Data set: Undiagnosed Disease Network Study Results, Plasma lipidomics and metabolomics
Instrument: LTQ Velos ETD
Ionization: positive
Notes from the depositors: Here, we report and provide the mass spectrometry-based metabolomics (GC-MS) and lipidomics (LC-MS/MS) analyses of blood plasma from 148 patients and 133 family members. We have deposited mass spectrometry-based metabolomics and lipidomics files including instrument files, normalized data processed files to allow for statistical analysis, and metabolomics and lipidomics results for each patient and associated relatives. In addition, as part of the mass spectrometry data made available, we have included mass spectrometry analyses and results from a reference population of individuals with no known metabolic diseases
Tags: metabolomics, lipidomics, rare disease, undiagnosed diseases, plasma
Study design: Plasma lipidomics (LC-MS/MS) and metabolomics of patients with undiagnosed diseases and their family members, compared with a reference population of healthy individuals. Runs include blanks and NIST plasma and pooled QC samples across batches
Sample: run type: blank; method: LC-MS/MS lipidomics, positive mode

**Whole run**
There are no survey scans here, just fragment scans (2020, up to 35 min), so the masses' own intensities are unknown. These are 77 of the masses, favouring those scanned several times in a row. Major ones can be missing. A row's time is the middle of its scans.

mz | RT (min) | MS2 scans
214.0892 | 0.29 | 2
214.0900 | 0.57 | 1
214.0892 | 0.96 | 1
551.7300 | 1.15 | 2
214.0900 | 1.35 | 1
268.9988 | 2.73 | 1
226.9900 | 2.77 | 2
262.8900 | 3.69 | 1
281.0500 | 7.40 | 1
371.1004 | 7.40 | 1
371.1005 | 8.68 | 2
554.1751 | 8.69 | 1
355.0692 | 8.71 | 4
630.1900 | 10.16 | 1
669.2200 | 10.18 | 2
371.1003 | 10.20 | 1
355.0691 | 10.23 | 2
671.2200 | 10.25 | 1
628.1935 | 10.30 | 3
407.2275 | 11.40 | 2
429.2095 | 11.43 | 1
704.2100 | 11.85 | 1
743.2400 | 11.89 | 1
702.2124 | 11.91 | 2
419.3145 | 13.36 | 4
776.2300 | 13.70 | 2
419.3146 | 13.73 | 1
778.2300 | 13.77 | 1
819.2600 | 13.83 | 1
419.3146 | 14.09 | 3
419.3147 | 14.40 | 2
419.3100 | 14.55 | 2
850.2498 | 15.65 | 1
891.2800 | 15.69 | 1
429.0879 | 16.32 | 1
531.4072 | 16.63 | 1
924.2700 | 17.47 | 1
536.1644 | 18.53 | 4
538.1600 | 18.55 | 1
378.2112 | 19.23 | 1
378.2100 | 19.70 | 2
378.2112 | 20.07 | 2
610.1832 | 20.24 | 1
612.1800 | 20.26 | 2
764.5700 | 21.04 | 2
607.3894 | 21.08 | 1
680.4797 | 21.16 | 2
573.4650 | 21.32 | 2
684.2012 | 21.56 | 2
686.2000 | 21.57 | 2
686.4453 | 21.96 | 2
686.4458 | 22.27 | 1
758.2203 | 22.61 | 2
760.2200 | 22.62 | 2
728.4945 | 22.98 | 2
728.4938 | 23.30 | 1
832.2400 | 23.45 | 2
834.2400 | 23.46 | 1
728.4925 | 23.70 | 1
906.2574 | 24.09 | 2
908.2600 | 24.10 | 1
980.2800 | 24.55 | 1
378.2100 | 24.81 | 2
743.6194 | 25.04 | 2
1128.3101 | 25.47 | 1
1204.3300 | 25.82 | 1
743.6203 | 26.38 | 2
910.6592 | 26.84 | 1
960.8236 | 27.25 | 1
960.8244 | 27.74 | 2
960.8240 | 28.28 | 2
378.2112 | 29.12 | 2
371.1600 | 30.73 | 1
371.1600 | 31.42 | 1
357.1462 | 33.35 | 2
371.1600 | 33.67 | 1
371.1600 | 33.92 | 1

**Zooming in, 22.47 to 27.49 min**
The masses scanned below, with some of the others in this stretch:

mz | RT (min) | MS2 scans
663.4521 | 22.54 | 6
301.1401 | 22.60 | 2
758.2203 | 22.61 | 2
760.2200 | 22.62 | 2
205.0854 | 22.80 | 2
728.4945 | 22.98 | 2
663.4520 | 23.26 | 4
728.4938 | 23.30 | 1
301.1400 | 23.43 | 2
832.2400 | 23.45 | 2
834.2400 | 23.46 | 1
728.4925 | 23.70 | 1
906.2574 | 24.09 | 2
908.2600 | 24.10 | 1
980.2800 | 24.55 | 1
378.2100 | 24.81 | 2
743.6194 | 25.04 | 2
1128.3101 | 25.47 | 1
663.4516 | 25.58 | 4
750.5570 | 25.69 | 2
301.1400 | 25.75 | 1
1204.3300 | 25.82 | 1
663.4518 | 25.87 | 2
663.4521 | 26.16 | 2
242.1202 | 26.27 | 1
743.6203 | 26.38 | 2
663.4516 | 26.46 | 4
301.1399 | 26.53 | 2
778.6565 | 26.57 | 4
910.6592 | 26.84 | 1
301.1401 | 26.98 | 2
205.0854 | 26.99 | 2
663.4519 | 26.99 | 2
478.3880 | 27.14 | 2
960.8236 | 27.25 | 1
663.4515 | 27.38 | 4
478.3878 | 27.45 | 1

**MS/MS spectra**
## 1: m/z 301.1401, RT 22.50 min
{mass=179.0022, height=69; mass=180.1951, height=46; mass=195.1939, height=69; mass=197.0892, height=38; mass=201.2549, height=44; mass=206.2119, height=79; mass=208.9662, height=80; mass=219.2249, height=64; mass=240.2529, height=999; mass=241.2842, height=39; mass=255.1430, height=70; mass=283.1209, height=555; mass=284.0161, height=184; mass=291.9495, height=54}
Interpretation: Best ion formula, uncertain: C16H22NaO4+. This scan alone may not settle the call.

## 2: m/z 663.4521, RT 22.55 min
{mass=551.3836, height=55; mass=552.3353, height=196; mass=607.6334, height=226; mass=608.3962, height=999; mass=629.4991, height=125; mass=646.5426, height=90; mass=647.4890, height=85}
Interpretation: [M+H]+ of C42H63O4P, probably Tris(2,4-di-tert-butylphenyl)phosphate, CC(C)(C)c1ccc(OP(=O)(Oc2ccc(C(C)(C)C)cc2C(C)(C)C)Oc2ccc(C(C)(C)C)cc2C(C)(C)C)c(C(C)(C)C)c1. This scan alone may not settle the call. (p = 0.77).
Peak assignments: 608.3962 = C38H57O4P+•; 552.3353 = C34H49O4P+•
Ranked candidates for C42H63O4P [M+H]+: Tris(2,4-di-tert-butylphenyl)phosphate, CC(C)(C)c1ccc(OP(=O)(Oc2ccc(C(C)(C)C)cc2C(C)(C)C)Oc2ccc(C(C)(C)C)cc2C(C)(C)C)c(C(C)(C)C)c1 0.77; not listed 0.23

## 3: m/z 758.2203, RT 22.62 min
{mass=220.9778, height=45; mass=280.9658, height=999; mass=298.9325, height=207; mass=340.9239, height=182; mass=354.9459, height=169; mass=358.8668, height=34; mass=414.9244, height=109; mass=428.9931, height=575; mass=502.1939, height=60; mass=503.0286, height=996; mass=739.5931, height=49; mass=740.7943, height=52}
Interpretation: Likely siloxane background ion. This scan alone may not settle the call. (p = 0.93)

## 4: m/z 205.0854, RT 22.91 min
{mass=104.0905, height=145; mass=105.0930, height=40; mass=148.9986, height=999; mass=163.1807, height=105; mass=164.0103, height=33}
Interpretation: Best ion formula, uncertain: C12H13O3+. This scan alone may not settle the call. Some main peaks are unassigned, so the spectrum may be mixed.

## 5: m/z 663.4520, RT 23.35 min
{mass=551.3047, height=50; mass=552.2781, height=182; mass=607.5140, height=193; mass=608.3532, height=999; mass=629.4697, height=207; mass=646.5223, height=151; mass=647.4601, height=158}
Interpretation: Composition C42H64O4P+; not identified further. This scan alone may not settle the call. Some main peaks are unassigned, so the spectrum may be mixed.

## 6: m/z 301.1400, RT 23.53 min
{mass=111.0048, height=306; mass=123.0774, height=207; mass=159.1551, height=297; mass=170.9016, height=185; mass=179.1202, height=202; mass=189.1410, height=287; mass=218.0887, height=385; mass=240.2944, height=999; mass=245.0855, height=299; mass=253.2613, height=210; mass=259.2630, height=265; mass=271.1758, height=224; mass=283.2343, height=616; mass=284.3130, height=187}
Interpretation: Composition C16H22NaO4+; not identified further. Another ion of the same compound would help confirm this.

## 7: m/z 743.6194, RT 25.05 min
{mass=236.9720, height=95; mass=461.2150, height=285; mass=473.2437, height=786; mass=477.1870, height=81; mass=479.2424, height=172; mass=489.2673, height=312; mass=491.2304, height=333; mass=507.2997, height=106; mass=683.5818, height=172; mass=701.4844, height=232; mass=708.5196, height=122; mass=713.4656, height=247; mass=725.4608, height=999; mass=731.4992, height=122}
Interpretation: Best ion formula, uncertain: C47H83O6+. This scan alone may not settle the call. Some main peaks are unassigned, so the spectrum may be mixed.

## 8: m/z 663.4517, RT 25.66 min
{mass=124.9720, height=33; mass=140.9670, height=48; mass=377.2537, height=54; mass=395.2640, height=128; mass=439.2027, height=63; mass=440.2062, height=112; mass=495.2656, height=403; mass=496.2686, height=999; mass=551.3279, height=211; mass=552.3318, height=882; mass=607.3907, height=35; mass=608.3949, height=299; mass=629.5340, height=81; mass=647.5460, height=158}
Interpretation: [M+H]+ of C42H63O4P, probably Tris(2,4-di-tert-butylphenyl)phosphate, CC(C)(C)c1ccc(OP(=O)(Oc2ccc(C(C)(C)C)cc2C(C)(C)C)Oc2ccc(C(C)(C)C)cc2C(C)(C)C)c(C(C)(C)C)c1.

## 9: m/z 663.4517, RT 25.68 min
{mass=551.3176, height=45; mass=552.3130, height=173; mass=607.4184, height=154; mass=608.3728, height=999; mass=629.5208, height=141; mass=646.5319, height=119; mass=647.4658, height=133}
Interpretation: Composition C42H64O4P+; not identified further. This scan alone may not settle the call. Some main peaks are unassigned, so the spectrum may be mixed.

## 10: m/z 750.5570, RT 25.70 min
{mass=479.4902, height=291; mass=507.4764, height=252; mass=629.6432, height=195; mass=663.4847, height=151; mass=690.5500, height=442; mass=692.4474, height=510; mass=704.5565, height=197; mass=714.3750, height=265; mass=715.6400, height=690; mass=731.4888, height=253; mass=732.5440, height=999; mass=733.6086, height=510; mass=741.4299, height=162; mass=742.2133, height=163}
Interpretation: Losses from the precursor: H2O to 732.5440, CH2O2 to 704.5565.

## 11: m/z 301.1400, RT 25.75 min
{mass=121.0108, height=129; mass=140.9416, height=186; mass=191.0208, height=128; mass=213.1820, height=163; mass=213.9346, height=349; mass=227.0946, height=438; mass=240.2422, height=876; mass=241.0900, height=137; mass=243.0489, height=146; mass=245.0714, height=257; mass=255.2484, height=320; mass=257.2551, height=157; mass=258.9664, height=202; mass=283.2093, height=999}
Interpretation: Best ion formula, uncertain: C16H22NaO4+. This scan alone may not settle the call.

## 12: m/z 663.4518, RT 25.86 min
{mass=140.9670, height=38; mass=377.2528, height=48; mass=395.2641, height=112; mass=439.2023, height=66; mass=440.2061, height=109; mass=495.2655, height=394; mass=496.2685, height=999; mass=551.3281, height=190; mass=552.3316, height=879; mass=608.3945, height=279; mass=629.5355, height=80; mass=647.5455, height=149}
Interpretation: [M+H]+ of C42H63O4P, probably Tris(2,4-di-tert-butylphenyl)phosphate, CC(C)(C)c1ccc(OP(=O)(Oc2ccc(C(C)(C)C)cc2C(C)(C)C)Oc2ccc(C(C)(C)C)cc2C(C)(C)C)c(C(C)(C)C)c1.

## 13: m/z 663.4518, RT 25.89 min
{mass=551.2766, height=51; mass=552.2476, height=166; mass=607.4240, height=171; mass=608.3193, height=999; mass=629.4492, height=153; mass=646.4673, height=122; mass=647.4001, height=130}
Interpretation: Composition C42H64O4P+; not identified further. This scan alone may not settle the call. Some main peaks are unassigned, so the spectrum may be mixed.

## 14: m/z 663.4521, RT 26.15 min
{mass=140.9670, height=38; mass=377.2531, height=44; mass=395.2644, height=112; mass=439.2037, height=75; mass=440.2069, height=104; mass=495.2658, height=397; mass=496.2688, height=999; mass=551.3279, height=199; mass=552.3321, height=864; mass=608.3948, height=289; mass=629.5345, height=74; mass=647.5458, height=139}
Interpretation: [M+H]+ of C42H63O4P, probably Tris(2,4-di-tert-butylphenyl)phosphate, CC(C)(C)c1ccc(OP(=O)(Oc2ccc(C(C)(C)C)cc2C(C)(C)C)Oc2ccc(C(C)(C)C)cc2C(C)(C)C)c(C(C)(C)C)c1. (p = 0.80). Likely class: Organic phosphoric acids and derivatives.
Peak assignments: 608.3948 = C38H57O4P+•; 552.3321 = C34H49O4P+•; 551.3279 = C34H48O4P+ (C8H16 lost); 495.2658 = C30H40O4P+ (C12H24 lost); 439.2037 = C26H32O4P+
Ranked candidates for C42H63O4P [M+H]+: Tris(2,4-di-tert-butylphenyl)phosphate, CC(C)(C)c1ccc(OP(=O)(Oc2ccc(C(C)(C)C)cc2C(C)(C)C)Oc2ccc(C(C)(C)C)cc2C(C)(C)C)c(C(C)(C)C)c1 0.80; not listed 0.20

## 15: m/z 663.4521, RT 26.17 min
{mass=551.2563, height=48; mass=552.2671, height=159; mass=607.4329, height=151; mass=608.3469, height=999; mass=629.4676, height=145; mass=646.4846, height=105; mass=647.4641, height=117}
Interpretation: Composition C42H64O4P+; not identified further. This scan alone may not settle the call. Some main peaks are unassigned, so the spectrum may be mixed.

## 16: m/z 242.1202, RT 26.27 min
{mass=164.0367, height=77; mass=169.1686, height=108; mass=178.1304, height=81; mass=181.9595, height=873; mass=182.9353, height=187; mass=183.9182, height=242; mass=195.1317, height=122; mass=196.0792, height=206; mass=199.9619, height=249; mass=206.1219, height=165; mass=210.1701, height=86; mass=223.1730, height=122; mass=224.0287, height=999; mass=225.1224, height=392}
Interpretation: Losses from the precursor: C2H6O to 196.0792.

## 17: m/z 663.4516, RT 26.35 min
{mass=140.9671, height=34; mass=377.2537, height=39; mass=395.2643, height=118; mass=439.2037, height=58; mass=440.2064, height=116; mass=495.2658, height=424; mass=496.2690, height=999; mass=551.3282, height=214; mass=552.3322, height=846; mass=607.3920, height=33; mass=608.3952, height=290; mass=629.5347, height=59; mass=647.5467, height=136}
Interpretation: [M+H]+ of C42H63O4P, probably Tris(2,4-di-tert-butylphenyl)phosphate, CC(C)(C)c1ccc(OP(=O)(Oc2ccc(C(C)(C)C)cc2C(C)(C)C)Oc2ccc(C(C)(C)C)cc2C(C)(C)C)c(C(C)(C)C)c1. (p = 0.80). Likely class: Organic phosphoric acids and derivatives.
Peak assignments: 608.3952 = C38H57O4P+•; 552.3322 = C34H49O4P+•; 551.3282 = C34H48O4P+ (C8H16 lost); 495.2658 = C30H40O4P+ (C12H24 lost); 439.2037 = C26H32O4P+
Ranked candidates for C42H63O4P [M+H]+: Tris(2,4-di-tert-butylphenyl)phosphate, CC(C)(C)c1ccc(OP(=O)(Oc2ccc(C(C)(C)C)cc2C(C)(C)C)Oc2ccc(C(C)(C)C)cc2C(C)(C)C)c(C(C)(C)C)c1 0.80; not listed 0.20

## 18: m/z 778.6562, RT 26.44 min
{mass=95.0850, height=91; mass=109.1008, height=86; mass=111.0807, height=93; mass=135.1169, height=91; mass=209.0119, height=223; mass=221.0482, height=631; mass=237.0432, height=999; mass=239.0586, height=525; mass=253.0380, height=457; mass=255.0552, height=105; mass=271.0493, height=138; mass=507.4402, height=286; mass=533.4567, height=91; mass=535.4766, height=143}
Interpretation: Fragments with one fitting formula: 135.1169 C10H15+, 109.1008 C8H13+, 95.0850 C7H11+.

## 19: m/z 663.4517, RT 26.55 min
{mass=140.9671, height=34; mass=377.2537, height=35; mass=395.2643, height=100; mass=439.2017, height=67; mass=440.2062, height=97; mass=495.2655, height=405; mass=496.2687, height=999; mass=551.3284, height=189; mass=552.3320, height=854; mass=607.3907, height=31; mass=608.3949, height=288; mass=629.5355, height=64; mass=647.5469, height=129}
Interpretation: [M+H]+ of C42H63O4P, probably Tris(2,4-di-tert-butylphenyl)phosphate, CC(C)(C)c1ccc(OP(=O)(Oc2ccc(C(C)(C)C)cc2C(C)(C)C)Oc2ccc(C(C)(C)C)cc2C(C)(C)C)c(C(C)(C)C)c1. (p = 0.81).
Peak assignments: 608.3949 = C38H57O4P+•; 552.3320 = C34H49O4P+•; 551.3284 = C34H48O4P+ (C8H16 lost); 495.2655 = C30H40O4P+ (C12H24 lost); 439.2017 = C26H32O4P+
Ranked candidates for C42H63O4P [M+H]+: Tris(2,4-di-tert-butylphenyl)phosphate, CC(C)(C)c1ccc(OP(=O)(Oc2ccc(C(C)(C)C)cc2C(C)(C)C)Oc2ccc(C(C)(C)C)cc2C(C)(C)C)c(C(C)(C)C)c1 0.81; not listed 0.19

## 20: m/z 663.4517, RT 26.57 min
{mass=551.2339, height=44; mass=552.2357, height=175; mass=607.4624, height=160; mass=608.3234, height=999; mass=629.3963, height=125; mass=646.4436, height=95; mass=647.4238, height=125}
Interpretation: Composition C42H64O4P+; not identified further. This scan alone may not settle the call. Some main peaks are unassigned, so the spectrum may be mixed.

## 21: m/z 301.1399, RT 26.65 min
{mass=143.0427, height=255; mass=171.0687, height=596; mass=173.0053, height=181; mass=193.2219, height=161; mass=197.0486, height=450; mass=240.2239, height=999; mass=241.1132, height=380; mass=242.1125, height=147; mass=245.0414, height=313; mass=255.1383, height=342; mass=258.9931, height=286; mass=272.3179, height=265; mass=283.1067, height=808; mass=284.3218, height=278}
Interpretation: Composition C16H22NaO4+; not identified further. Another ion of the same compound would help confirm this.

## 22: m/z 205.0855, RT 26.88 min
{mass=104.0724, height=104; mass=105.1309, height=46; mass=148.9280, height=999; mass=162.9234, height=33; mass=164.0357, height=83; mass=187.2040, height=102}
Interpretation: Best ion formula, uncertain: C12H13O3+. Some main peaks are unassigned, so the spectrum may be mixed.

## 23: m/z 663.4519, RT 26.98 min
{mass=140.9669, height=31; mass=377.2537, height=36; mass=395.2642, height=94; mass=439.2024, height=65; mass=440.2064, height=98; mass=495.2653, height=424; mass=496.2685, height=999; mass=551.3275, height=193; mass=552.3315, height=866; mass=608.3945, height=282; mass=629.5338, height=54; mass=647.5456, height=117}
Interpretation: [M+H]+ of C42H63O4P, probably Tris(2,4-di-tert-butylphenyl)phosphate, CC(C)(C)c1ccc(OP(=O)(Oc2ccc(C(C)(C)C)cc2C(C)(C)C)Oc2ccc(C(C)(C)C)cc2C(C)(C)C)c(C(C)(C)C)c1.

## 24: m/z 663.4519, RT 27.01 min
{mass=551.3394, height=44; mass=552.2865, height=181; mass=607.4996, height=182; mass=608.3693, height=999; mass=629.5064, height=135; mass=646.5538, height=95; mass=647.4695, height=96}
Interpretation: Composition C42H64O4P+; not identified further. This scan alone may not settle the call. Some main peaks are unassigned, so the spectrum may be mixed.

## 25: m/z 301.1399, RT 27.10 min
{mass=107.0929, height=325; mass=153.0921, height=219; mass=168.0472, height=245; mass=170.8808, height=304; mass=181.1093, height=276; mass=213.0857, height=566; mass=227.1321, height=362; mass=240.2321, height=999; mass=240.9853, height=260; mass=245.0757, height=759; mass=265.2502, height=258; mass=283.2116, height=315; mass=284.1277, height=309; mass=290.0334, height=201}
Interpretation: Composition C16H22NaO4+; not identified further. Another ion of the same compound would help confirm this.

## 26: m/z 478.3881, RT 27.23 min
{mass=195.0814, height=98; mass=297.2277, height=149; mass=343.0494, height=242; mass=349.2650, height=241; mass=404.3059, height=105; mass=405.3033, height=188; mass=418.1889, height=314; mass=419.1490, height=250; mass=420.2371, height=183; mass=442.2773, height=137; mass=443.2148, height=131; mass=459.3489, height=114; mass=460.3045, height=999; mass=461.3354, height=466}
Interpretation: Best ion formula, uncertain: C29H52NO4+. This scan alone may not settle the call. Some main peaks are unassigned, so the spectrum may be mixed.

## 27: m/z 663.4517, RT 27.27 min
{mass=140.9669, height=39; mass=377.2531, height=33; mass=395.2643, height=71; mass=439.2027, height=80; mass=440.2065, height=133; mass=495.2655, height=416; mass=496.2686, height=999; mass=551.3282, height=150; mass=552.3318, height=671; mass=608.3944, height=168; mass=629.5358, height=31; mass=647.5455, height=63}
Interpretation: [M+H]+ of C42H63O4P, probably Tris(2,4-di-tert-butylphenyl)phosphate, CC(C)(C)c1ccc(OP(=O)(Oc2ccc(C(C)(C)C)cc2C(C)(C)C)Oc2ccc(C(C)(C)C)cc2C(C)(C)C)c(C(C)(C)C)c1.

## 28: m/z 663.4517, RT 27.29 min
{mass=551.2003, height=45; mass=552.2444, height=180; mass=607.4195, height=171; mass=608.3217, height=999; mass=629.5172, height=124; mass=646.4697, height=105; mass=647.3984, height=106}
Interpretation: Composition C42H64O4P+; not identified further. This scan alone may not settle the call. Some main peaks are unassigned, so the spectrum may be mixed.

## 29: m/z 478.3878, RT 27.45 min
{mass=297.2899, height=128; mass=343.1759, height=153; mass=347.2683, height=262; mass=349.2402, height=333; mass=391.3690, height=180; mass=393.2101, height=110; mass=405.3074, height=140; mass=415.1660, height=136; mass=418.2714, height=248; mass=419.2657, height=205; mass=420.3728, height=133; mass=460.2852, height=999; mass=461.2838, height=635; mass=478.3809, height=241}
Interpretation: Best ion formula, uncertain: C29H52NO4+. This scan alone may not settle the call. Some main peaks are unassigned, so the spectrum may be mixed.

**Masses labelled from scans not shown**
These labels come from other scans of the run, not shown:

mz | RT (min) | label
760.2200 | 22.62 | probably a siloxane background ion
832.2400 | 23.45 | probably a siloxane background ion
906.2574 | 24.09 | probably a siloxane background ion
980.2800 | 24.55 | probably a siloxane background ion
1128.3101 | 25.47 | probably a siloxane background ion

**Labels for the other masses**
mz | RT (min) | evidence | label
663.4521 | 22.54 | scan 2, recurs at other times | likely Tris(2,4-di-tert-butylphenyl)phosphate, C42H63O4P [M+H]+, usually a lab contaminant (perhaps background, or a peak's tail)
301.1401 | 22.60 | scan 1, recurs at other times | tentatively C16H22NaO4+ (perhaps background, or a peak's tail)
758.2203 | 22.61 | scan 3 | probably a siloxane background ion
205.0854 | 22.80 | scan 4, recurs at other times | tentatively C12H13O3+ (the spectrum may be mixed) (perhaps background, or a peak's tail)
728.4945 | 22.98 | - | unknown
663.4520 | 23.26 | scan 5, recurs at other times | probably C42H64O4P+ (the spectrum may be mixed) (perhaps background, or a peak's tail)
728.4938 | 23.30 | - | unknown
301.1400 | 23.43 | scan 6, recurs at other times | probably C16H22NaO4+ (perhaps background, or a peak's tail)
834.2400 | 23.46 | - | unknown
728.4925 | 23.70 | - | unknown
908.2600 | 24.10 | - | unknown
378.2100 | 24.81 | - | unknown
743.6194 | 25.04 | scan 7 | tentatively C47H83O6+ (the spectrum may be mixed)
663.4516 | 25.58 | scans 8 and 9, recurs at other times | likely Tris(2,4-di-tert-butylphenyl)phosphate, C42H63O4P [M+H]+, usually a lab contaminant (perhaps background, or a peak's tail)
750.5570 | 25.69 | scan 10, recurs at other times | unknown (perhaps background, or a peak's tail)
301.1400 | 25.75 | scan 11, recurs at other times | tentatively C16H22NaO4+ (perhaps background, or a peak's tail)
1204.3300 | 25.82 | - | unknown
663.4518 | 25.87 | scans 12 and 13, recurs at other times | likely Tris(2,4-di-tert-butylphenyl)phosphate, C42H63O4P [M+H]+, usually a lab contaminant (perhaps background, or a peak's tail)
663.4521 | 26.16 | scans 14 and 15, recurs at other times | likely Tris(2,4-di-tert-butylphenyl)phosphate, C42H63O4P [M+H]+, usually a lab contaminant (perhaps background, or a peak's tail)
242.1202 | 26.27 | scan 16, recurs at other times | unknown (perhaps background, or a peak's tail)
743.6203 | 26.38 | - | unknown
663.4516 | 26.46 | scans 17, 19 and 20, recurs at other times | likely Tris(2,4-di-tert-butylphenyl)phosphate, C42H63O4P [M+H]+, usually a lab contaminant (perhaps background, or a peak's tail)
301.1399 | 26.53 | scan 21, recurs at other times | probably C16H22NaO4+ (perhaps background, or a peak's tail)
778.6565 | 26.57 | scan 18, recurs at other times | unknown (perhaps background, or a peak's tail)
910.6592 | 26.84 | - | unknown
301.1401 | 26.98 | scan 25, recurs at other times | probably C16H22NaO4+ (perhaps background, or a peak's tail)
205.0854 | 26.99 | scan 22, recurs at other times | tentatively C12H13O3+ (the spectrum may be mixed) (perhaps background, or a peak's tail)
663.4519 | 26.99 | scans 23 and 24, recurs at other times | likely Tris(2,4-di-tert-butylphenyl)phosphate, C42H63O4P [M+H]+, usually a lab contaminant (perhaps background, or a peak's tail)
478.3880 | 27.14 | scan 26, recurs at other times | tentatively C29H52NO4+ (the spectrum may be mixed) (perhaps background, or a peak's tail)
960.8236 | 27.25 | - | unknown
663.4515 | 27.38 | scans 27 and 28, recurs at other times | likely Tris(2,4-di-tert-butylphenyl)phosphate, C42H63O4P [M+H]+, usually a lab contaminant (perhaps background, or a peak's tail)
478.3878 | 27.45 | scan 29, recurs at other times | tentatively C29H52NO4+ (the spectrum may be mixed) (perhaps background, or a peak's tail)